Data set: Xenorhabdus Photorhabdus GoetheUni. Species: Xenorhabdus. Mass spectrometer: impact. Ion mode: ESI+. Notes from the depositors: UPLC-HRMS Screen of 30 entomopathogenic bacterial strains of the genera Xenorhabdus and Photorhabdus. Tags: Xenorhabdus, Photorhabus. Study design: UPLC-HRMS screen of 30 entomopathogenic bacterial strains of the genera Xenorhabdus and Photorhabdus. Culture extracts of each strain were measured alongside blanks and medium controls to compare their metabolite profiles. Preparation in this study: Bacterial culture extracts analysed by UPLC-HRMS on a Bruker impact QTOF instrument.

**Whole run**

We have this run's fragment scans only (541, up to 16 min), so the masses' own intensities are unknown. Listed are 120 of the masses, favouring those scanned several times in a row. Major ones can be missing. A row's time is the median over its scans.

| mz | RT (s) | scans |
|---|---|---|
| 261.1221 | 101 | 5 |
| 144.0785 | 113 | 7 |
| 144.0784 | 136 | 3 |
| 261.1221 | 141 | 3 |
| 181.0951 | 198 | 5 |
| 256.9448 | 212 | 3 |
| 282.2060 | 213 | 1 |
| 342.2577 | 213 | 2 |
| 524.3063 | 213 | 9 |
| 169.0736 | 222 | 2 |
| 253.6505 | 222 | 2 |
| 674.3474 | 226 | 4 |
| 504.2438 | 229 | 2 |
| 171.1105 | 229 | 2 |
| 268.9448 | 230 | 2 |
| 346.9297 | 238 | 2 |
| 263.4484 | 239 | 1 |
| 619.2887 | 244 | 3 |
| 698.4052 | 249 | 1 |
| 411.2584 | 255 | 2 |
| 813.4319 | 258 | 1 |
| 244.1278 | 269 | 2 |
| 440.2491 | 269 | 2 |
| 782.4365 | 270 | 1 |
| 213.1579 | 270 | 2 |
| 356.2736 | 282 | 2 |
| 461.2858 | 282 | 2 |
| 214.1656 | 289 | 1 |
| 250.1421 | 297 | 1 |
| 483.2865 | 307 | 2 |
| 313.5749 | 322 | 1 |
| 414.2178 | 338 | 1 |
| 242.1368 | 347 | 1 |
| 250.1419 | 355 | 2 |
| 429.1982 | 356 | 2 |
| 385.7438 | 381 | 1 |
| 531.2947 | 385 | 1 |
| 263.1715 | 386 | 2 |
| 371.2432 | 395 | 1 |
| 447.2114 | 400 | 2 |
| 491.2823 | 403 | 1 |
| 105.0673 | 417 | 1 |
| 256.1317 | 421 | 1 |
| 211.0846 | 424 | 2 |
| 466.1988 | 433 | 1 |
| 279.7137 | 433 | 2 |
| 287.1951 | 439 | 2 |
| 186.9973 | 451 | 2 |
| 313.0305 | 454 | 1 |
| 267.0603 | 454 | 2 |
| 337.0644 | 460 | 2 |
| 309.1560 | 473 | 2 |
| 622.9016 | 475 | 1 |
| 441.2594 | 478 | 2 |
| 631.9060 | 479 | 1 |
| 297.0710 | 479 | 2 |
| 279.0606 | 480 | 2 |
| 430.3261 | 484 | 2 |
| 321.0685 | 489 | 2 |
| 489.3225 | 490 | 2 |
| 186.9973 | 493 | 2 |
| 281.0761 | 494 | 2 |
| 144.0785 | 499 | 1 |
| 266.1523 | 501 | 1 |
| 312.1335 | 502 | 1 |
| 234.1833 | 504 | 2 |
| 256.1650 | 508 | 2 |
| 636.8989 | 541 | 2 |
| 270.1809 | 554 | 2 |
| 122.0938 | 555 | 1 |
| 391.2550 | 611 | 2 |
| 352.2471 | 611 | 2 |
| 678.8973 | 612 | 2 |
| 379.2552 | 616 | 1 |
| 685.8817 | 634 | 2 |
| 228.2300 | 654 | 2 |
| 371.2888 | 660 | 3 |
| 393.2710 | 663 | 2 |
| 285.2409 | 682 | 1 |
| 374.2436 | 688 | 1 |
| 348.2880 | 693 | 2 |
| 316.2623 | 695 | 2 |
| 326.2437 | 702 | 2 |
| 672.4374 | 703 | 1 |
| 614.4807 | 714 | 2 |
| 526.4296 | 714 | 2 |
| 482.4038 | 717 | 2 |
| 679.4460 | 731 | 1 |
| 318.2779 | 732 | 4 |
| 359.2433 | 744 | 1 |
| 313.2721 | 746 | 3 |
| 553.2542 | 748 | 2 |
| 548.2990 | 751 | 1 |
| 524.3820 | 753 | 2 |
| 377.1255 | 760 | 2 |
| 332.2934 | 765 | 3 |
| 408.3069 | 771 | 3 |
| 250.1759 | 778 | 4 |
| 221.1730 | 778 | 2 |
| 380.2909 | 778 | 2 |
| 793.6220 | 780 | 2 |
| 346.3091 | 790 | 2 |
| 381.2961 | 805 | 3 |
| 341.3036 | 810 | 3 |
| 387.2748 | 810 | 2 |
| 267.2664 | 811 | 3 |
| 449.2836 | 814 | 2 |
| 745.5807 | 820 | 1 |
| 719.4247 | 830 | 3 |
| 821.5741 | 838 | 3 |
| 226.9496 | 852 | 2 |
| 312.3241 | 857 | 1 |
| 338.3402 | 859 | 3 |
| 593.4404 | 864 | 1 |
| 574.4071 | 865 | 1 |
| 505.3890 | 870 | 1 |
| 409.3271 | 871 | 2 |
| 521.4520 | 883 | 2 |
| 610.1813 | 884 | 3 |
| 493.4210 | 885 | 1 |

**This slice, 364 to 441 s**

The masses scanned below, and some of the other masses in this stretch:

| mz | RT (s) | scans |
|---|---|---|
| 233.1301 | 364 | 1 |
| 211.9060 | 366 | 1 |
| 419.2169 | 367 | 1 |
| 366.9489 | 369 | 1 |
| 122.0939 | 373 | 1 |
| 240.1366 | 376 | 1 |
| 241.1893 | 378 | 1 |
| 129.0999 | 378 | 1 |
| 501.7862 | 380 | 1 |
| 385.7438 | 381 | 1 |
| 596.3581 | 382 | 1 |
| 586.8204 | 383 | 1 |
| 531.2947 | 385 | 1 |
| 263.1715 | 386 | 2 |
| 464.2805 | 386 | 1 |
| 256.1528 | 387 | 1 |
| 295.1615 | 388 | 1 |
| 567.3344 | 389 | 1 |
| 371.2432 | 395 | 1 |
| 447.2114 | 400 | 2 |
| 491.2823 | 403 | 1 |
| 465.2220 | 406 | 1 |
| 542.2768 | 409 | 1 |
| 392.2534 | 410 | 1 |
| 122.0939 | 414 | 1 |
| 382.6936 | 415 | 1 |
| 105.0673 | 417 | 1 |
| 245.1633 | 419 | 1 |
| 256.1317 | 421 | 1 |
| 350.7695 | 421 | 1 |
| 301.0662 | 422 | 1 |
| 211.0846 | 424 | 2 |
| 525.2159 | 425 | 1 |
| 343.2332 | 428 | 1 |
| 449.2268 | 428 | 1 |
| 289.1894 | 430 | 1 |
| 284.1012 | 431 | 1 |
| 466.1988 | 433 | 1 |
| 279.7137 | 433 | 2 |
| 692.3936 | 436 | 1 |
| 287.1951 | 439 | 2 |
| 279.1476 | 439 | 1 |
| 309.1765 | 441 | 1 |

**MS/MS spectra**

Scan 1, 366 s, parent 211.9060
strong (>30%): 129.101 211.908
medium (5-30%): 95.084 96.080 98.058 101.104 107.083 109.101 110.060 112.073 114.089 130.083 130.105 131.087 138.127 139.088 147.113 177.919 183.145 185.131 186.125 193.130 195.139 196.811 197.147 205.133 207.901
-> Not annotated.

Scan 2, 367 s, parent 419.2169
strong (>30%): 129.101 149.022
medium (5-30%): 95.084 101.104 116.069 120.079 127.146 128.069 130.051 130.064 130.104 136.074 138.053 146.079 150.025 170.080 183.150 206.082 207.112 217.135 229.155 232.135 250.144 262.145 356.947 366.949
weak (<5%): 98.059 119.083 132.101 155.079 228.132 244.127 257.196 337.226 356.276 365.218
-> Low-mass fragments fit 146.079 C6H12NO3+, 127.146 C9H19+, 116.069 C5H10NO2+.

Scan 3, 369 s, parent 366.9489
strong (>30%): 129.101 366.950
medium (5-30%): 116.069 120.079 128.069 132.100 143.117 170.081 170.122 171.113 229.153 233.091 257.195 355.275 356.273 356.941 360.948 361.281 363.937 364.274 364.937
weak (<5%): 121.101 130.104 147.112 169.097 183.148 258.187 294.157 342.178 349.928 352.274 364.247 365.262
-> Low-mass fragments fit 121.101 C9H13+, 116.069 C5H10NO2+.

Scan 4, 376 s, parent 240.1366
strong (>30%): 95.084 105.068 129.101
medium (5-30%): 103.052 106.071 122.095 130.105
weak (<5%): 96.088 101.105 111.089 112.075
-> Tentative composition C16H18NO+.
Fragment ions:
  95.084 = C7H11+
  103.052 = C8H7+
  105.068 = C8H9+
  122.095 = C8H12N+

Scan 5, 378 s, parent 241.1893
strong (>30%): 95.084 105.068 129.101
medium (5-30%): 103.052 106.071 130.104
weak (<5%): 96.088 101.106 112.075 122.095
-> Level 4: C13H25N2O2+.
Fragment ions:
  95.084 = C7H11+
  103.052 = C8H7+
  105.068 = C8H9+
  112.075 = C6H10NO+
  129.101 = C6H13N2O+

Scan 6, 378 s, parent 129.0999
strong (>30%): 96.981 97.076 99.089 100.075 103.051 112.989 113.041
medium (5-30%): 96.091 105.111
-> Mass differences fit CH2O to 99.089. Low-mass fragments fit 99.089 C5H11N2+.

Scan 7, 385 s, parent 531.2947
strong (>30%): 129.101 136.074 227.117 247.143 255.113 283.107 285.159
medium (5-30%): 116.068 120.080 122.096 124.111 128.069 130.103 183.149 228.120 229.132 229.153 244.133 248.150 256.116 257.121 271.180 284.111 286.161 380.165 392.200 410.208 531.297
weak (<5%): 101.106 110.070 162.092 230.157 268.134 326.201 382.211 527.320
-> Low-mass fragments fit 120.080 C8H10N+, 116.068 C5H10NO2+.

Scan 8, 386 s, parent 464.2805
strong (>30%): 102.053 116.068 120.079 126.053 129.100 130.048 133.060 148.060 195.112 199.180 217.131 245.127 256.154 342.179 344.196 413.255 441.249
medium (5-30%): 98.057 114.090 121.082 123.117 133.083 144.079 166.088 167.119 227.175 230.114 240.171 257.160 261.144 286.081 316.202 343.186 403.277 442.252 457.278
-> Low-mass fragments fit 123.117 C9H15+, 116.068 C5H10NO2+, 102.053 C4H8NO2+.

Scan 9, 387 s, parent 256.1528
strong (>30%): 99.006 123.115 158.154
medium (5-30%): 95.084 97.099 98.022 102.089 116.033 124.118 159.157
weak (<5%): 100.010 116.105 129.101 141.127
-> Likely formula C13H21NO4 ([M+H]+, ion C13H22NO4+).
Fragment ions:
  95.084 = C7H11+
  97.099 = C7H13+
  98.022 = C4H4NO2+
  99.006 = C4H3O3+
  102.089 = C5H12NO+
  116.033 = C4H6NO3+
  116.105 = C6H14NO+
  123.115 = C9H15+
  141.127 = C9H17O+
  158.154 = C9H20NO+ loss of C4H2O3

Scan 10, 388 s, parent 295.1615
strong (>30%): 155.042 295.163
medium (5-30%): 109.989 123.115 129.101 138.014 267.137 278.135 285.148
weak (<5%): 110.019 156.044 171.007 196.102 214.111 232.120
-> Likely formula C13H24N2O4 ([M+Na]+, ion C13H24N2NaO4+). Likely class: Carboxylic acids and derivatives.
Candidates for C13H24N2O4 [M+Na]+, with the chance of each:
  CC(C)CCCCCC(=O)NC(CC(N)=O)C(=O)O (in silico): 11%
  Asn-C9:0, CCCCCCCCC(=O)NC(CC(N)=O)C(=O)O (in silico): 5%
  other: 84%
Fragment ions:
  110.019 = C3H5NNaO2+
  129.101 = C6H13N2O+
  138.014 = C4H5NNaO3+
  278.135 = C13H21NNaO4+ loss of NH3
  295.163 = C13H24N2NaO4+ (precursor)

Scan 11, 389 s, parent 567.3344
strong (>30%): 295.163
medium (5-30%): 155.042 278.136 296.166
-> Elutes with scan 10, and together they fit one molecule, C13H24N2O4, as [M+Na]+ there and [2M+Na]+ here. The ion is then C26H48N4NaO8+.

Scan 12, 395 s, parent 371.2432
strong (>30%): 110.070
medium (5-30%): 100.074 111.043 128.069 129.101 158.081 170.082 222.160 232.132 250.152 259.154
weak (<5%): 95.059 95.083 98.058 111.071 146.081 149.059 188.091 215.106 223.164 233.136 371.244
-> Ranked ion formulas (unconfirmed): C21H31N4O2+, score 0.10.

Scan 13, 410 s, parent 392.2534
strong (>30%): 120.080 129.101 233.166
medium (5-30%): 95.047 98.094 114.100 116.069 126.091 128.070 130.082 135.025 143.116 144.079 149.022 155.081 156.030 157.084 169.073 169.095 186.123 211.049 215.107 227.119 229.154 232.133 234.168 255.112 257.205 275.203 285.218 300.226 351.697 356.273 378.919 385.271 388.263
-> Tentatively Phe-Leu-Leu, CC(C)CC(NC(=O)C(CC(C)C)NC(=O)C(N)Cc1ccccc1)C(=O)O or a related isomer (C21H33N3O4, [M+H]+). This scan alone may not settle the call.
Candidates for C21H33N3O4 [M+H]+, with the chance of each:
  Phe-Leu-Leu, CC(C)CC(NC(=O)C(CC(C)C)NC(=O)C(N)Cc1ccccc1)C(=O)O: 30%
  Phe-Leu-Ile, CCC(C)C(NC(=O)C(CC(C)C)NC(=O)C(N)Cc1ccccc1)C(=O)O: 12%
  Phe-Ile-Leu, CCC(C)C(NC(=O)C(N)Cc1ccccc1)C(=O)NC(CC(C)C)C(=O)O: 8%
  Phe-Ile-Ile, CCC(C)C(NC(=O)C(NC(=O)C(N)Cc1ccccc1)C(C)CC)C(=O)O: 5%
  other: 45%
Fragment ions:
  95.047 = C6H7O+
  98.094 = C6H12N+
  114.100 = C5H12N3+
  116.069 = C5H10NO2+
  120.080 = C8H10N+
  126.091 = C7H12NO+
  128.070 = C6H10NO2+
  129.101 = C6H13N2O+
  143.116 = C7H15N2O+
  144.079 = C10H10N+
  149.022 = C8H5O3+
  155.081 = C7H11N2O2+
  157.084 = C8H13O3+
  169.073 = C11H9N2+
  169.095 = C8H13N2O2+
  211.049 = C12H7N2O2+
  215.107 = C14H15O2+
  232.133 = C14H18NO2+

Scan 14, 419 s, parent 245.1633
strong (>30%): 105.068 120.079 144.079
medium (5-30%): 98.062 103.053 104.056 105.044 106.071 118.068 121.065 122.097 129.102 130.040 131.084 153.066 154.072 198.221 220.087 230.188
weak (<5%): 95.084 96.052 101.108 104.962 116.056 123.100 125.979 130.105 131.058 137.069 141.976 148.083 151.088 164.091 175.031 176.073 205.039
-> Ranked ion formulas (unconfirmed): C15H21N2O+, score 0.66. If right, neutral C15H20N2O, [M+H]+. Assuming C15H21N2O+: assigned ions: 144.079 C10H10N+, 137.069 C7H9N2O+, 131.084 C10H11+, 131.058 C8H7N2+, 129.102 C6H13N2O+, 122.097 C8H12N+, 121.065 C8H9O+, 120.079 C8H10N+, 105.068 C8H9+, 105.044 C6H5N2+, 103.053 C8H7+, 101.108 C5H13N2+, 95.084 C7H11+.

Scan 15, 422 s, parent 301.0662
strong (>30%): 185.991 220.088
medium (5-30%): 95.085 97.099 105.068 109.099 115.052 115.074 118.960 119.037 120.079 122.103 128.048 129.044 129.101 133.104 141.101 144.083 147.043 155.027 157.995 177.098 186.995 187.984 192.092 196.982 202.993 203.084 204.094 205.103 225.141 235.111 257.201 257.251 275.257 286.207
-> Ranked ion formulas (unconfirmed): C12H17N2O3S2+, score 0.15. Low-mass fragments fit 97.099 C7H13+.

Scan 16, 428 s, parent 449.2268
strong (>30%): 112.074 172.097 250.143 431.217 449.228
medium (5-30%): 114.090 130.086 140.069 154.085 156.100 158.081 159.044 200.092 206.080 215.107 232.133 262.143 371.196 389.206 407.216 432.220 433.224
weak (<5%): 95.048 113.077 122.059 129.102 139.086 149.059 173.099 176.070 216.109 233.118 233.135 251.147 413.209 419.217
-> Likely formula C23H32N2O7 ([M+H]+, ion C23H33N2O7+).
Candidates for C23H32N2O7 [M+H]+, with the chance of each:
  CCCNC1CC(=O)OC1C(O)C(=O)NC(CC(C)C)C1Cc2cccc(O)c2C(=O)O1: 13%
  CC(=O)OC(C1CCCN1)C(O)C(=O)NC(CC(C)C)C1Cc2cccc(O)c2C(=O)O1 (in silico): 4%
  other: 83%
Fragment ions:
  112.074 = C6H10NO+
  114.090 = C6H12NO+
  122.059 = C7H8NO+
  129.102 = C6H13N2O+
  130.086 = C6H12NO2+
  140.069 = C7H10NO2+
  154.085 = C8H12NO2+
  156.100 = C8H14NO2+
  158.081 = C7H12NO3+
  159.044 = C10H7O2+
  172.097 = C8H14NO3+
  176.070 = C10H10NO2+
  206.080 = C11H12NO3+
  215.107 = C14H15O2+
  232.133 = C14H18NO2+
  250.143 = C14H20NO3+
  262.143 = C15H20NO3+
  371.196 = C21H27N2O4+ loss of C2H6O3
  389.206 = C21H29N2O5+ loss of C2H4O2
  407.216 = C21H31N2O6+ loss of C2H2O
  431.217 = C23H31N2O6+ loss of H2O
  449.228 = C23H33N2O7+ (precursor)

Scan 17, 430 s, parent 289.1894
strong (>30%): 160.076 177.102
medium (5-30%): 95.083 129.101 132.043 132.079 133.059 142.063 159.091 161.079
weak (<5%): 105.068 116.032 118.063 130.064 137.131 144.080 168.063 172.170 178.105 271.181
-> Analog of Trp-C7:0 (CCCCCCC(=O)NC(Cc1c[nH]c2ccccc12)C(=O)O); mass difference -27.9949, -CO. So [M+H]+ of C17H24N2O2. Treat the relationship as a lead only.
Fragment ions:
  95.083 = C7H11+
  118.063 = C8H8N+
  130.064 = C9H8N+
  132.079 = C9H10N+
  142.063 = C10H8N+
  144.080 = C10H10N+
  159.091 = C10H11N2+
  160.076 = C10H10NO+
  177.102 = C10H13N2O+
  271.181 = C17H23N2O+ loss of H2O

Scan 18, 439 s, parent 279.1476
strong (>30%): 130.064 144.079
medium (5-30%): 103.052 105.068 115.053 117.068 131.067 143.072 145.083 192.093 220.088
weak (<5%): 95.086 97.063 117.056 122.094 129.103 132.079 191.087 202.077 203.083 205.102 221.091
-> Likely formula C18H18N2O ([M+H]+, ion C18H19N2O+).
Candidates for C18H18N2O [M+H]+, with the chance of each:
  2-(1H-indol-3-yl)-N-(2-phenylethyl)acetamide, O=C(Cc1c[nH]c2ccccc12)NCCc1ccccc1 (in silico): 16%
  other: 84%
Fragment ions:
  103.052 = C8H7+
  105.068 = C8H9+
  115.053 = C9H7+
  117.068 = C9H9+
  122.094 = C8H12N+
  130.064 = C9H8N+
  132.079 = C9H10N+
  144.079 = C10H10N+

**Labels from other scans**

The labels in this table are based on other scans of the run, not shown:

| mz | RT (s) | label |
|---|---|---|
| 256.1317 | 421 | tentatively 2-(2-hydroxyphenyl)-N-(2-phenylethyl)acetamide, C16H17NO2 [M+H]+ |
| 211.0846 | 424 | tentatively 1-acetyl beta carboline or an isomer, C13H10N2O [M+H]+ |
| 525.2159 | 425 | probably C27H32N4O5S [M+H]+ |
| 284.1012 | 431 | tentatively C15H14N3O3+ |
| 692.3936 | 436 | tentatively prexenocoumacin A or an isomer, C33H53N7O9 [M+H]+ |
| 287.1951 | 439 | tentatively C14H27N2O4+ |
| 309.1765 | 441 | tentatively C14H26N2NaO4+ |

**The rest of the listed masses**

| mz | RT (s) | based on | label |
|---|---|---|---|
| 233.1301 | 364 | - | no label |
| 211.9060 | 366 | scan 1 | no label |
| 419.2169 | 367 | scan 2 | no label |
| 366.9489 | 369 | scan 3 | no label |
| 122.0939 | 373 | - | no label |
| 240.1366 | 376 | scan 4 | tentatively C16H18NO+ |
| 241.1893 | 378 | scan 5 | C13H25N2O2+ |
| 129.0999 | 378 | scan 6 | no label |
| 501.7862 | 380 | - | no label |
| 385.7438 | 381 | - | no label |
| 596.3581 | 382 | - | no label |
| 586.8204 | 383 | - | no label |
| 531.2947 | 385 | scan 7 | no label |
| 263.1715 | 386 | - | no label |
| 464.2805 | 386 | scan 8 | no label |
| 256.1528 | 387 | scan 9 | probably C13H21NO4 [M+H]+ |
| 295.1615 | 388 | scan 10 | probably C13H24N2O4 [M+Na]+ |
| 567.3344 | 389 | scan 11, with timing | probably [2M+Na]+ of the molecule that gives 295.1615 (C13H24N2O4) |
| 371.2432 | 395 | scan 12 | no label |
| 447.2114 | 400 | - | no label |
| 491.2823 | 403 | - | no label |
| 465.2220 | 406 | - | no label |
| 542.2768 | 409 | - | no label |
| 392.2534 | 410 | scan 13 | tentatively Phe-Leu-Leu or an isomer, C21H33N3O4 [M+H]+ |
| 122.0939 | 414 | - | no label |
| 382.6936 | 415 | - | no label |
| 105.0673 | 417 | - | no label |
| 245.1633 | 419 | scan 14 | no label |
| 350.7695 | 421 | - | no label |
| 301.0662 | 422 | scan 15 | no label |
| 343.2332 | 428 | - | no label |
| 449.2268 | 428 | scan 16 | probably C23H32N2O7 [M+H]+ |
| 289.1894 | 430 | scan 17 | probably C17H24N2O2 [M+H]+ |
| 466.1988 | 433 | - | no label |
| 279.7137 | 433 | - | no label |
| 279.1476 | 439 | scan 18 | probably C18H18N2O [M+H]+ |

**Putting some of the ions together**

- At 388 s, 2 masses probably come from one molecule, C13H24N2O4: 295.1615 [M+Na]+ and 567.3344 [2M+Na]+.